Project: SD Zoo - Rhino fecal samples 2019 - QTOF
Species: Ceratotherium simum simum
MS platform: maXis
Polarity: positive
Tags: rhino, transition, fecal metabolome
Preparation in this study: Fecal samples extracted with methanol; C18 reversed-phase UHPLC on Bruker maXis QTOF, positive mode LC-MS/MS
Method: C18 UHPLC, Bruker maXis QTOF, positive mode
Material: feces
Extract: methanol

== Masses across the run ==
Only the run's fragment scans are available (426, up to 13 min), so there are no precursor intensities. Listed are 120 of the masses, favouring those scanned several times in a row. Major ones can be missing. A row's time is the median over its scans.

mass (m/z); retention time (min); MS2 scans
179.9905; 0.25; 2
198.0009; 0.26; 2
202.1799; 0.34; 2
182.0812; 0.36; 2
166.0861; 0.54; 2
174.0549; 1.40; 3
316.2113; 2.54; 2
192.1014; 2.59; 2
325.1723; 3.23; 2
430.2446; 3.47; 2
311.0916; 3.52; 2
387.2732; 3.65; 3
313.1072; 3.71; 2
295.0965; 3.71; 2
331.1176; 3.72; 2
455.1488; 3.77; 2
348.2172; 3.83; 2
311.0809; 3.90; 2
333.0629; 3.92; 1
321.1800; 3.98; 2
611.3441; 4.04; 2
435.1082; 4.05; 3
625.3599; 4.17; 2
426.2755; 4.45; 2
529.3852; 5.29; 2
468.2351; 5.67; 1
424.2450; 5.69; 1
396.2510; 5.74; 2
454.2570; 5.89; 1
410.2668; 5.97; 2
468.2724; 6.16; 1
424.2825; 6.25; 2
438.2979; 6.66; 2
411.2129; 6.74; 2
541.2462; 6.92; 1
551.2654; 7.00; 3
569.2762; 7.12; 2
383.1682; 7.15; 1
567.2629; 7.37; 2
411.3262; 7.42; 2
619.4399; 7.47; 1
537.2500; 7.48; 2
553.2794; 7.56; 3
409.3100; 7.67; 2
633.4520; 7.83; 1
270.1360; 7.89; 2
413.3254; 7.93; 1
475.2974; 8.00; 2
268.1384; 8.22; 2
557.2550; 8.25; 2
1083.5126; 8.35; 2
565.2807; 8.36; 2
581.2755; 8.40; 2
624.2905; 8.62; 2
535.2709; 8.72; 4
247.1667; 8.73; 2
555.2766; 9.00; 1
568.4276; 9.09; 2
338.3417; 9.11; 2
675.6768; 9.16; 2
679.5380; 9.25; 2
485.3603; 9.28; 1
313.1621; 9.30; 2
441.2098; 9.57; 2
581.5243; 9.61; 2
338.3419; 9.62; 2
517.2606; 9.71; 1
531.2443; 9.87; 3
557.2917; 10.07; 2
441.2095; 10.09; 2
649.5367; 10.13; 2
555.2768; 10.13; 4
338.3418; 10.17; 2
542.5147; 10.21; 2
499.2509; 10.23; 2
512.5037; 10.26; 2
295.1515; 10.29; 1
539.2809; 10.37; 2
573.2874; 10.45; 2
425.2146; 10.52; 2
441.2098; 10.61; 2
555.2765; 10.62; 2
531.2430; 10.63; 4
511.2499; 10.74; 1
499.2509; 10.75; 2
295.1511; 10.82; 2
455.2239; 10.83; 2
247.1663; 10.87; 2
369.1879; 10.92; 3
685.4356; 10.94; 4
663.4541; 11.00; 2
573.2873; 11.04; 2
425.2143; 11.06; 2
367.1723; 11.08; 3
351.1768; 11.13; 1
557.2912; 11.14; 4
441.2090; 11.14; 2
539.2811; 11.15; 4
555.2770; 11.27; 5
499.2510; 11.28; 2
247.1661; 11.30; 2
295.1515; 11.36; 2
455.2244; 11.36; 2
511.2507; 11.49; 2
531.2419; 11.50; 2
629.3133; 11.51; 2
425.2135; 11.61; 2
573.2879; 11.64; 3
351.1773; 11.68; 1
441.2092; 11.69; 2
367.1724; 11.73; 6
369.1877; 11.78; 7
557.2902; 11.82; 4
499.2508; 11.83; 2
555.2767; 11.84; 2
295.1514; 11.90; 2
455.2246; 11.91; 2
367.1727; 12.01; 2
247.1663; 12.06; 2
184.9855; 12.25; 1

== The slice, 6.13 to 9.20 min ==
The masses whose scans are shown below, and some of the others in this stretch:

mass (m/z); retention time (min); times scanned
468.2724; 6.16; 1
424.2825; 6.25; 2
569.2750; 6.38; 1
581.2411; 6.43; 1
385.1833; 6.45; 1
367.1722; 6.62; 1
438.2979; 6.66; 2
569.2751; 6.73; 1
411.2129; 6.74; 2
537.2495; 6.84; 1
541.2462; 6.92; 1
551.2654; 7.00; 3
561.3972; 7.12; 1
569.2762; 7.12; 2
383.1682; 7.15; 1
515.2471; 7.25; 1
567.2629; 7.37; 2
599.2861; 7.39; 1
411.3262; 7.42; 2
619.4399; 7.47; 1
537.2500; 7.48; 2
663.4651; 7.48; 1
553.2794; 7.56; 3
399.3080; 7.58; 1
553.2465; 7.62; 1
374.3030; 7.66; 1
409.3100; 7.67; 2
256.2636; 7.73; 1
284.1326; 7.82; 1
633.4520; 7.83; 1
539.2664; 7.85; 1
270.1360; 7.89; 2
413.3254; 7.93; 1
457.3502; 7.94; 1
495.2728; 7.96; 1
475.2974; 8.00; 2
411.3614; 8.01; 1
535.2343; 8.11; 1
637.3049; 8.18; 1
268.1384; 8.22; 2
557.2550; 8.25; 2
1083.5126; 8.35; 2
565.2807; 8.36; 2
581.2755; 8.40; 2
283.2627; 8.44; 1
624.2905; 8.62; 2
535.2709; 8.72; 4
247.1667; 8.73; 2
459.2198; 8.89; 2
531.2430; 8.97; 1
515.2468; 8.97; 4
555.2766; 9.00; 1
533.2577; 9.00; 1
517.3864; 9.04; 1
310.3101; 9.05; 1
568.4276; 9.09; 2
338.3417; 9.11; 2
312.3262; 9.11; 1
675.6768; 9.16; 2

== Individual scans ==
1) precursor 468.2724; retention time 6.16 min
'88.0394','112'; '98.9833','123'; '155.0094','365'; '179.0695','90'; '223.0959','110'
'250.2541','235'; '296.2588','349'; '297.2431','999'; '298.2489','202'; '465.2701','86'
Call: Tentatively the lipid LPS O-15:1 (C21H42NO8P, [M+H]+). Confidence 0.76.
Peaks:
  88.0394 C3H6NO2+
  98.9833 H4O4P+
  155.0094 C3H8O5P+
  250.2541 C17H32N+
  296.2588 C18H34NO2+
  297.2431 C18H33O3+

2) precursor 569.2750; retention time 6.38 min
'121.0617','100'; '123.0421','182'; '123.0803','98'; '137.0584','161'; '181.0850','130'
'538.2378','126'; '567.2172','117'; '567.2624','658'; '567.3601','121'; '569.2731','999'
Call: Best ion formula, uncertain: C33H37N4O5+. A better scan would help confirm this. Confidence 0.63.
Chance of each structure for C33H36N4O5 [M+H]+:
  C=CC1C2=Cc3[nH]c(c(CCC(=O)O)c3C)C=c3[nH]c(c(C)c3CCC(=O)O)=Cc3[nH]c(c(=CO)c3C)=CC(=C1C)N2, p=0.15
  C=Cc1c2[nH]c(c1C)C=C1NC(Cc3[nH]c(c(CCC(=O)O)c3C)C=c3[nH]c(c(C)c3CCC(=O)O)=C2)C(C)=C1C=O, p=0.06
  CCC1(C)C(=O)c2cc3[nH]c(cc4nc(c5c6[nH]c(cc1n2)c(C)c6C(=O)C5)C(CCC(=O)OC)C4C)c(C)c3CO, p=0.03
  C=Cc1c2[nH]c(c1C)C=c1[nH]c(c(CCC(=O)O)c1C)=Cc1[nH]c(c(C)c1CCC(=O)O)C=c1[nH]c(c(C)c1CO)=C2, p=0.03
  C=CC1=C(C)C2NC1=Cc1[nH]c(c(CCC(=O)O)c1C)C=c1[nH]c(c(C)c1CCC(=O)O)=Cc1[nH]c(c(C=C)c1C)O2, p=0.03
  not listed, p=0.70
Peaks:
  121.0617 C3H9N2O3+
  123.0803 C8H11O+
  538.2378 C32H32N3O5+
  569.2731 C33H37N4O5+ precursor

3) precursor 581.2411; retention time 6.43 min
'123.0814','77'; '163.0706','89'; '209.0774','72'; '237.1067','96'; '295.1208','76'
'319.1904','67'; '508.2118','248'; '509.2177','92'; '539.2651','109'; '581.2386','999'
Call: Best ion formula, uncertain: C33H33N4O6+. A better scan would help confirm this. Confidence 0.83.
Chance of each structure for C33H32N4O6 [M+H]+:
  CCC1=C(C)c2cc3nc(cc4[nH]c(c5c6[nH]c(cc1n2)c(C)c6OC(=O)C5=O)C(CCC(=O)O)C4C)C(C)=C3C1CO1 (in silico), p=0.07
  CCC1=C(C)c2cc3nc(cc4[nH]c(c5c6[nH]c(cc1n2)c(C)c6C(=O)OC5=O)C(CCC(=O)O)C4C)C(C)=C3C(C)=O, p=0.04
  C=CC1=C(C)c2nc1cc1nc(cc3[nH]c(cc4[nH]c(c(C)c4CCC(=O)O)c2C(=O)O)c(C(=O)O)c3C)C(CC)=C1C, p=0.03
  not listed, p=0.86
Peaks:
  123.0814 C8H11O+
  163.0706 C5H11N2O4+
  508.2118 C32H30NO5+
  581.2386 C33H33N4O6+ precursor

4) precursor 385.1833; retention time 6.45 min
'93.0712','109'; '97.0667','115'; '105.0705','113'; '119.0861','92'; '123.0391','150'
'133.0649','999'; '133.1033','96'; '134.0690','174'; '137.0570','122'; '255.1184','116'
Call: Low-mass fragments fit 119.0861 C9H11+, 105.0705 C8H9+, 93.0712 C7H9+.

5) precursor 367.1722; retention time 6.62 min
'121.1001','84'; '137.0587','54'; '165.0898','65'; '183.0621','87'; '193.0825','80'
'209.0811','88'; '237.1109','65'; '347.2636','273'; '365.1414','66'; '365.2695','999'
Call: Best ion formula, uncertain: C17H28NaO7+. This spectrum alone may not be enough to confirm it. Much of the strong signal is not assigned to this ion.

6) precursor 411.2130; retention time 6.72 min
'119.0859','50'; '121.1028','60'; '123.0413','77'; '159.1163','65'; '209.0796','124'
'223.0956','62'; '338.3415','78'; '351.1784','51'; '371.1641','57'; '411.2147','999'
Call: Low-mass fragments fit 119.0859 C9H11+.

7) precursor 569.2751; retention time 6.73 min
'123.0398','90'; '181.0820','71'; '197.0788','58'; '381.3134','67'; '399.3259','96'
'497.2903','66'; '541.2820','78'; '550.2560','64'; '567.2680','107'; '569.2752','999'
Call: Precursor loses CO to 541.2820.

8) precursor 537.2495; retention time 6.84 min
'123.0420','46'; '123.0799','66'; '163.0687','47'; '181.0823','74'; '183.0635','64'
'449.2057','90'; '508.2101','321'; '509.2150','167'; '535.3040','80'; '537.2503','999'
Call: No annotation.

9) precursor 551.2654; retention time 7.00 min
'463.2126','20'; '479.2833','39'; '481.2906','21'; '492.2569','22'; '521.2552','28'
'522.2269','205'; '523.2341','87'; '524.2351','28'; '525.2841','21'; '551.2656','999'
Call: Likely formula C33H34N4O4 ([M+H]+, ion C33H35N4O4+). Confidence 0.71. Class: Tetrapyrroles and derivatives.
Chance of each structure for C33H34N4O4 [M+H]+:
  CCCC1=C(C)c2cc3nc(cc4[nH]c(cc5[nH]c6c(c1n2)C(=O)OC(=O)c6c5C)C(CC)C4C)C(C(C)=O)=C3C, p=0.20
  CCC1=C(C)C2=NC1=CC1=NC3=C(C(=O)OC(=O)C3=C1C)C1=NC(=CC3=NC(=C2)C(CC)=C3C)C(C)C1CCCO (in silico), p=0.05
  not listed, p=0.75
Peaks:
  463.2126 C29H27N4O2+
  479.2833 C31H35N4O+
  521.2552 C32H33N4O3+
  523.2341 C31H31N4O4+
  551.2656 C33H35N4O4+ precursor

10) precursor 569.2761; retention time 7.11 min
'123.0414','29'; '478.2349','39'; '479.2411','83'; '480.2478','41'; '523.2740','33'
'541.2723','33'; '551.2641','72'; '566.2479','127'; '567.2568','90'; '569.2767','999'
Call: Best ion formula, uncertain: C33H37N4O5+. A better scan would help confirm this. Confidence 0.77.
Peaks:
  480.2478 C27H34N3O5+
  523.2740 C32H35N4O3+
  551.2641 C33H35N4O4+
  569.2767 C33H37N4O5+ precursor

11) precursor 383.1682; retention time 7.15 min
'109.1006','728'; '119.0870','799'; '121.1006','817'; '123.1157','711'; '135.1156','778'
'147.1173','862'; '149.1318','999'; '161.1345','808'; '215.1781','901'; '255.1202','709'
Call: Low-mass fragments fit 147.1173 C11H15+.

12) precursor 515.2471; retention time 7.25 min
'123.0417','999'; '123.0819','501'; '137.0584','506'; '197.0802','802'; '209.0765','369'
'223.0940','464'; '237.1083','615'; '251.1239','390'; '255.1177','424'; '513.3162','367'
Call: Best ion formula, uncertain: C23H40NaO11+. A better scan would help confirm this. Confidence 0.75.
Peaks:
  251.1239 C12H20NaO4+

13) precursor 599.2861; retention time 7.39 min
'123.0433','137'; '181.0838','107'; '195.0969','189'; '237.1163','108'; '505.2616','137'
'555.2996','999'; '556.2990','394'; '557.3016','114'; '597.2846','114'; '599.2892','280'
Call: Best ion formula, uncertain: C34H39N4O6+. Confidence 0.54.
Peaks:
  555.2996 C33H39N4O4+

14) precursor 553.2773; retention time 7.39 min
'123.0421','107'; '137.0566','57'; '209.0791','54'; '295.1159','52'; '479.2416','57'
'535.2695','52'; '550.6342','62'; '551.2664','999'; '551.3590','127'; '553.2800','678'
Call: Best ion formula, uncertain: C30H42NaO8+.

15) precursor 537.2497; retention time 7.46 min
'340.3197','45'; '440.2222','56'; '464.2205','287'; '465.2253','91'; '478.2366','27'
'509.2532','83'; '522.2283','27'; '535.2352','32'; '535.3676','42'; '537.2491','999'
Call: Likely formula C32H32N4O4 ([M+H]+, ion C32H33N4O4+). Confidence 0.80.
Chance of each structure for C32H32N4O4 [M+H]+:
  C=Cc1c(C)c2cc3nc(cc4[nH]c(cc5nc(cc1[nH]2)C(C)=C5CC)c(C)c4C(=O)O)C(CCC(=O)O)=C3C, p=0.10
  CCC1=C(C)C2=CC3=NC(=CC4=NC(=CC5=NC(=CC1=N2)C(C)=C5)C(C)=C4CCC(=O)O)C(CCC(=O)O)=C3C, p=0.06
  not listed, p=0.84
Peaks:
  440.2222 C29H30NO3+
  464.2205 C31H30NO3+
  509.2532 C31H33N4O3+
  537.2491 C32H33N4O4+ precursor

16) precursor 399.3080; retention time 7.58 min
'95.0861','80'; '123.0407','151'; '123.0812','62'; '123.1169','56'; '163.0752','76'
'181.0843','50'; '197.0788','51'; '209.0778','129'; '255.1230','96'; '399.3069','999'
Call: Low-mass fragments fit 123.1169 C9H15+, 123.0812 C8H11O+, 95.0861 C7H11+.

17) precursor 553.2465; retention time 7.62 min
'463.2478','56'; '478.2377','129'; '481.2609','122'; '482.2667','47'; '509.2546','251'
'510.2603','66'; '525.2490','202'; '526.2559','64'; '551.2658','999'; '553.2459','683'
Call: Best ion formula, uncertain: C32H33N4O5+. A better scan would help confirm this.

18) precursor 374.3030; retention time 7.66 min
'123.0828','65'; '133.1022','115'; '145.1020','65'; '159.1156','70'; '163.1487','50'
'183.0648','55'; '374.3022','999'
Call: The ion is C22H41NNaO2+. This ion alone may not settle the call. Confidence 0.96.
Peaks:
  133.1022 C10H13+
  145.1020 C11H13+
  163.1487 C12H19+
  374.3022 C22H41NNaO2+ precursor

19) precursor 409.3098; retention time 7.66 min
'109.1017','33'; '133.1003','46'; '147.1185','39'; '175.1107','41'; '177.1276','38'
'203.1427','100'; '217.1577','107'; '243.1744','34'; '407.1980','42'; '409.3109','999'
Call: Best ion formula, uncertain: C28H41O2+. Confidence 0.80.
Chance of each structure for C28H40O2 [M+H]+:
  CC1CC(=O)CC2(C)C1CCC1(C)C2CC=C2C3=C(CCC(C)(C)C3=O)CCC21C, p=0.14
  not listed, p=0.86
Peaks:
  109.1017 C8H13+
  133.1003 C10H13+
  175.1107 C12H15O+
  177.1276 C12H17O+
  203.1427 C14H19O+
  217.1577 C15H21O+
  243.1744 C17H23O+
  409.3109 C28H41O2+ precursor

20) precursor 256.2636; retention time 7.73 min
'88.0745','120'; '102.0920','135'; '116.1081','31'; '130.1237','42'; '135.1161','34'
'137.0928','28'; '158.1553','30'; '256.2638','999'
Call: [M+H]+ of C16H33NO; probably amylamine-C11:0, CCCCCCCCCCC(=O)NCCCCC or a near isomer. Confidence 0.72.
Peaks:
  88.0745 C4H10NO+
  102.0920 C5H12NO+
  116.1081 C6H14NO+
  130.1237 C7H16NO+
  135.1161 C10H15+
  158.1553 C9H20NO+
  256.2638 C16H34NO+ precursor

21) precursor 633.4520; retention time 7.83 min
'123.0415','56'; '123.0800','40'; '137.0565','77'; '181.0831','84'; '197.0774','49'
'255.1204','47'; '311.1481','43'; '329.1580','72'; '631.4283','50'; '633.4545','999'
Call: Not annotated.

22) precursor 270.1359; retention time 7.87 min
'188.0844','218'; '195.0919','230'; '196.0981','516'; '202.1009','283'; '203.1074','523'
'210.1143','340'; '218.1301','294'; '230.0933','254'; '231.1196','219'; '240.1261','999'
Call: Precursor loses CH2O to 240.1261, C2H4O2 to 210.1143.

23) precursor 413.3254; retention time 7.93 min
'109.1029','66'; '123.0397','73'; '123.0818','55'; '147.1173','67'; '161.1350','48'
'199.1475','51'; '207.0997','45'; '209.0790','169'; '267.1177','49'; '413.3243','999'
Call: Low-mass fragments fit 147.1173 C11H15+, 123.0818 C8H11O+.

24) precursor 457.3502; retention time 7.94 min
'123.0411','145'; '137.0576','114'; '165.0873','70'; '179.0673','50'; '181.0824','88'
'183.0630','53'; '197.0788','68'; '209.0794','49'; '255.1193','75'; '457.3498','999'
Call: No annotation.

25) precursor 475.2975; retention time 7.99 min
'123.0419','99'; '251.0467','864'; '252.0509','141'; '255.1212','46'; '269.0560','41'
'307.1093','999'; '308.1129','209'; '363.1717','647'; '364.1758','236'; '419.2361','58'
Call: Likely formula C28H43O4P ([M+H]+, ion C28H44O4P+). Confidence 0.88.
Peaks:
  251.0467 C12H12O4P+
  307.1093 C16H20O4P+
  363.1717 C20H28O4P+
  419.2361 C24H36O4P+

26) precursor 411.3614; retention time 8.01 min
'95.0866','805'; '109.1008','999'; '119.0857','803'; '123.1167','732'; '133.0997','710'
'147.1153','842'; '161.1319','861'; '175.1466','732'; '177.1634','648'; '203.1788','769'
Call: The ion is C29H47O+. Confidence 0.99.
Peaks:
  95.0866 C7H11+
  109.1008 C8H13+
  119.0857 C9H11+
  123.1167 C9H15+
  161.1319 C12H17+
  177.1634 C13H21+
  203.1788 C15H23+

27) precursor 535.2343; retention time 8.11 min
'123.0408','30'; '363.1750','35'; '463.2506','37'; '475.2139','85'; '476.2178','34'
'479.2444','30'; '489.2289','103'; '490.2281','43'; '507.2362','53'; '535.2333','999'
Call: Precursor loses CH2O2 to 489.2289, C2H4O2 to 475.2139.

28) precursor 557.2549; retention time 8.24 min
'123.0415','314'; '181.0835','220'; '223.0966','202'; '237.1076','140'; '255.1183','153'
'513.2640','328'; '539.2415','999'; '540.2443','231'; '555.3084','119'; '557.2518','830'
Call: Precursor loses H2O to 539.2415, CO2 to 513.2640.

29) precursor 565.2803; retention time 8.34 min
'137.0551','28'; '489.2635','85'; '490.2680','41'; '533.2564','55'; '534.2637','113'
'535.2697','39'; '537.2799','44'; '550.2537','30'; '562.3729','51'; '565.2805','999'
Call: Best ion formula, uncertain: C34H37N4O4+. A better scan would help confirm this. Confidence 0.71.
Chance of each structure for C34H36N4O4 [M+H]+:
  CCCCc1nc(C)n(-c2ccc3c(c2)C(O)CC3)c(=O)c1Cc1ccc(-c2ccccc2C(=NOC)NC=O)cc1, p=0.22
  C=Cc1c2[nH]c(c1C)C=C1NC(=C3c4[nH]c(c(C)c4C(=O)C3C(=O)OC)C=c3[nH]c(c(C=O)c3CC)=C2)C(CC)C1C, p=0.06
  not listed, p=0.72
Peaks:
  489.2635 C32H33N4O+
  533.2564 C33H33N4O3+
  565.2805 C34H37N4O4+ precursor

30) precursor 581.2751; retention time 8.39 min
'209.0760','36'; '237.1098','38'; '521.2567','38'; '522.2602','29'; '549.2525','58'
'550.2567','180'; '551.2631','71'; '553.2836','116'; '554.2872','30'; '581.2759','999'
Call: Precursor loses CO to 553.2836, C2H4O2 to 521.2567.

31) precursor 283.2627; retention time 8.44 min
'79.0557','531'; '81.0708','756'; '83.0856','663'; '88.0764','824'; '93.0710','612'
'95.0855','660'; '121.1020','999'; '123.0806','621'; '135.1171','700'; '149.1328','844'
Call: Likely formula C18H34O2 ([M+H]+, ion C18H35O2+). Confidence 0.85.
Peaks:
  81.0708 C6H9+
  83.0856 C6H11+
  93.0710 C7H9+
  95.0855 C7H11+
  121.1020 C9H13+
  123.0806 C8H11O+
  135.1171 C10H15+
  149.1328 C11H17+

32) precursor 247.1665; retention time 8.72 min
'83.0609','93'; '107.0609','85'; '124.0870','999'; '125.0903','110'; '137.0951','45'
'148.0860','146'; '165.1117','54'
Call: Best ion formula, uncertain: C12H19N6+. Confidence 0.74.
Peaks:
  83.0609 C4H7N2+
  107.0609 C6H7N2+
  124.0870 C6H10N3+
  148.0860 C8H10N3+

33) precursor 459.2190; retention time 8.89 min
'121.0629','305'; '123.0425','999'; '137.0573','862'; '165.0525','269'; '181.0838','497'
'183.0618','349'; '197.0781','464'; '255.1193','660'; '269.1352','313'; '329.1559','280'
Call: Best ion formula, uncertain: C20H36NaO10+. This ion alone may not settle the call. Confidence 0.63.
Peaks:
  121.0629 C6H10NaO+
  165.0525 C7H10NaO3+
  269.1352 C12H22NaO5+
  329.1559 C14H26NaO7+

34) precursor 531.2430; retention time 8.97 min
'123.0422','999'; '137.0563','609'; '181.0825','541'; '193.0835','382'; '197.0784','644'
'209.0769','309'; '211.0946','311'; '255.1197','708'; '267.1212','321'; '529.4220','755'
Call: Best ion formula, uncertain: C25H39O12+. A better scan would help confirm this. Much of the strong signal is not assigned to this ion.

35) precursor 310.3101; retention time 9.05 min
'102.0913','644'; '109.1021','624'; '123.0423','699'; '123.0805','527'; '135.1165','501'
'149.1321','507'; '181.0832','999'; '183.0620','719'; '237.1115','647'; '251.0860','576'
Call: The ion is C20H40NO+. A better scan would help confirm this. Much of the strong signal is not assigned to this ion.

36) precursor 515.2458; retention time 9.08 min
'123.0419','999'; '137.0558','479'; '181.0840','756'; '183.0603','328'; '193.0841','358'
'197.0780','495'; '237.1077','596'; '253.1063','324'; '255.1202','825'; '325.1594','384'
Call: Best ion formula, uncertain: C21H35N6O9+. This spectrum alone may not be enough to confirm it. Confidence 0.61.

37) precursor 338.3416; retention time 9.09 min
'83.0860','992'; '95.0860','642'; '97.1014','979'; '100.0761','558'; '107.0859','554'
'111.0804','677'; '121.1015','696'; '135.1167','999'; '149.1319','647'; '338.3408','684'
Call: The ion is C22H44NO+. Confidence 1.00.
Peaks:
  83.0860 C6H11+
  95.0860 C7H11+
  97.1014 C7H13+
  100.0761 C5H10NO+
  107.0859 C8H11+
  111.0804 C7H11O+
  121.1015 C9H13+
  135.1167 C10H15+
  149.1319 C11H17+
  338.3408 C22H44NO+ precursor

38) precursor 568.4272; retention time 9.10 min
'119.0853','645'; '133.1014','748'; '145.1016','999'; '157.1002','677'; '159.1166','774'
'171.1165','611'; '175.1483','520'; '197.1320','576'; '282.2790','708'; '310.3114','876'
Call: Low-mass fragments fit 159.1166 C12H15+, 145.1016 C11H13+, 133.1014 C10H13+, 119.0853 C9H11+.

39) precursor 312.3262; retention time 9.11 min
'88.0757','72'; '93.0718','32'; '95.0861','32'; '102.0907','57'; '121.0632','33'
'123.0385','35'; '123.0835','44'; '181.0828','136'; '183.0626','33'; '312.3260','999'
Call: Best ion formula, uncertain: C20H42NO+.

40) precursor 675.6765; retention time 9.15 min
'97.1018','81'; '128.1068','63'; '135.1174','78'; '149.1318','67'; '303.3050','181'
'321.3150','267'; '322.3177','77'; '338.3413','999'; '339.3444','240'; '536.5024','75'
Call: The ion is C44H87N2O2+. Confidence 0.99.
Peaks:
  97.1018 C7H13+
  128.1068 C7H14NO+
  135.1174 C10H15+
  149.1318 C11H17+
  303.3050 C22H39+
  321.3150 C22H41O+
  338.3413 C22H44NO+

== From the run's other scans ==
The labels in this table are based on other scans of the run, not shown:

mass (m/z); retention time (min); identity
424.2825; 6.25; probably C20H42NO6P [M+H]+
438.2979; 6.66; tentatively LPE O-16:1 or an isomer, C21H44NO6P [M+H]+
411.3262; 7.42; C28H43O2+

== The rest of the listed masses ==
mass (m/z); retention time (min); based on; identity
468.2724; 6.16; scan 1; tentatively LPS O-15:1, C21H42NO8P [M+H]+
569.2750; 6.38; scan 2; tentatively C33H37N4O5+
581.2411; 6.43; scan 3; tentatively C33H33N4O6+
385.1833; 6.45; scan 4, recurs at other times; unknown (perhaps background, or a peak's tail)
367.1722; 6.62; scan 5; tentatively C17H28NaO7+ (the spectrum may be mixed)
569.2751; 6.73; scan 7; unknown
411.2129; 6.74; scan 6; unknown
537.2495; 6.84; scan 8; unknown
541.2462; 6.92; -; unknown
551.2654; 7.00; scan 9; probably C33H34N4O4 [M+H]+
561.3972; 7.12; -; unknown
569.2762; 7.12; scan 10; tentatively C33H37N4O5+
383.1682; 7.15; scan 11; unknown
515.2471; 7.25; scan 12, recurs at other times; tentatively C23H40NaO11+ (perhaps background, or a peak's tail)
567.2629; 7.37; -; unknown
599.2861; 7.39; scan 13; tentatively C34H39N4O6+
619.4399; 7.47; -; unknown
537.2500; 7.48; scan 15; probably C32H32N4O4 [M+H]+
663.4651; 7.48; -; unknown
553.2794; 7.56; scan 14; tentatively C30H42NaO8+
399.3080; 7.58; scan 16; unknown
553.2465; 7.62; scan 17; tentatively C32H33N4O5+
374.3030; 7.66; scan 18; probably C22H41NNaO2+
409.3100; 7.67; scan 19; tentatively C28H41O2+
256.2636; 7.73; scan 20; likely amylamine-C11:0 or an isomer, C16H33NO [M+H]+
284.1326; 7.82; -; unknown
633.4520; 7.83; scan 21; unknown
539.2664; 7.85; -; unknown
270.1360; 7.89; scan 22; unknown
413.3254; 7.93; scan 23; unknown
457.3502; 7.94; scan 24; unknown
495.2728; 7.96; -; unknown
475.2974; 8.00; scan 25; probably C28H43O4P [M+H]+
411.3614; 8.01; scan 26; C29H47O+
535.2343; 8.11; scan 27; unknown
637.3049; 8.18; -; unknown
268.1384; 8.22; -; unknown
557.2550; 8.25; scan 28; unknown
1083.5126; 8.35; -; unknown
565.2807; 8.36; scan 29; tentatively C34H37N4O4+
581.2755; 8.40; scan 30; unknown
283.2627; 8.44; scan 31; probably C18H34O2 [M+H]+
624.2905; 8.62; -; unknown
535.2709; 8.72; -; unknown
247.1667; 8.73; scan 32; tentatively C12H19N6+
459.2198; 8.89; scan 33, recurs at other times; tentatively C20H36NaO10+ (perhaps background, or a peak's tail)
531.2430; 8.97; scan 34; tentatively C25H39O12+ (the spectrum may be mixed)
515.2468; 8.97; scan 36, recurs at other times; tentatively C21H35N6O9+ (perhaps background, or a peak's tail)
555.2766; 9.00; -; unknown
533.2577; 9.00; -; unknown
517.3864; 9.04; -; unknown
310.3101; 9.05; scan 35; probably C20H40NO+ (the spectrum may be mixed)
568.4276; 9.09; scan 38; unknown
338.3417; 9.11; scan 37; C22H44NO+
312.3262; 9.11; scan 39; tentatively C20H42NO+
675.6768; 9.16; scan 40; C44H87N2O2+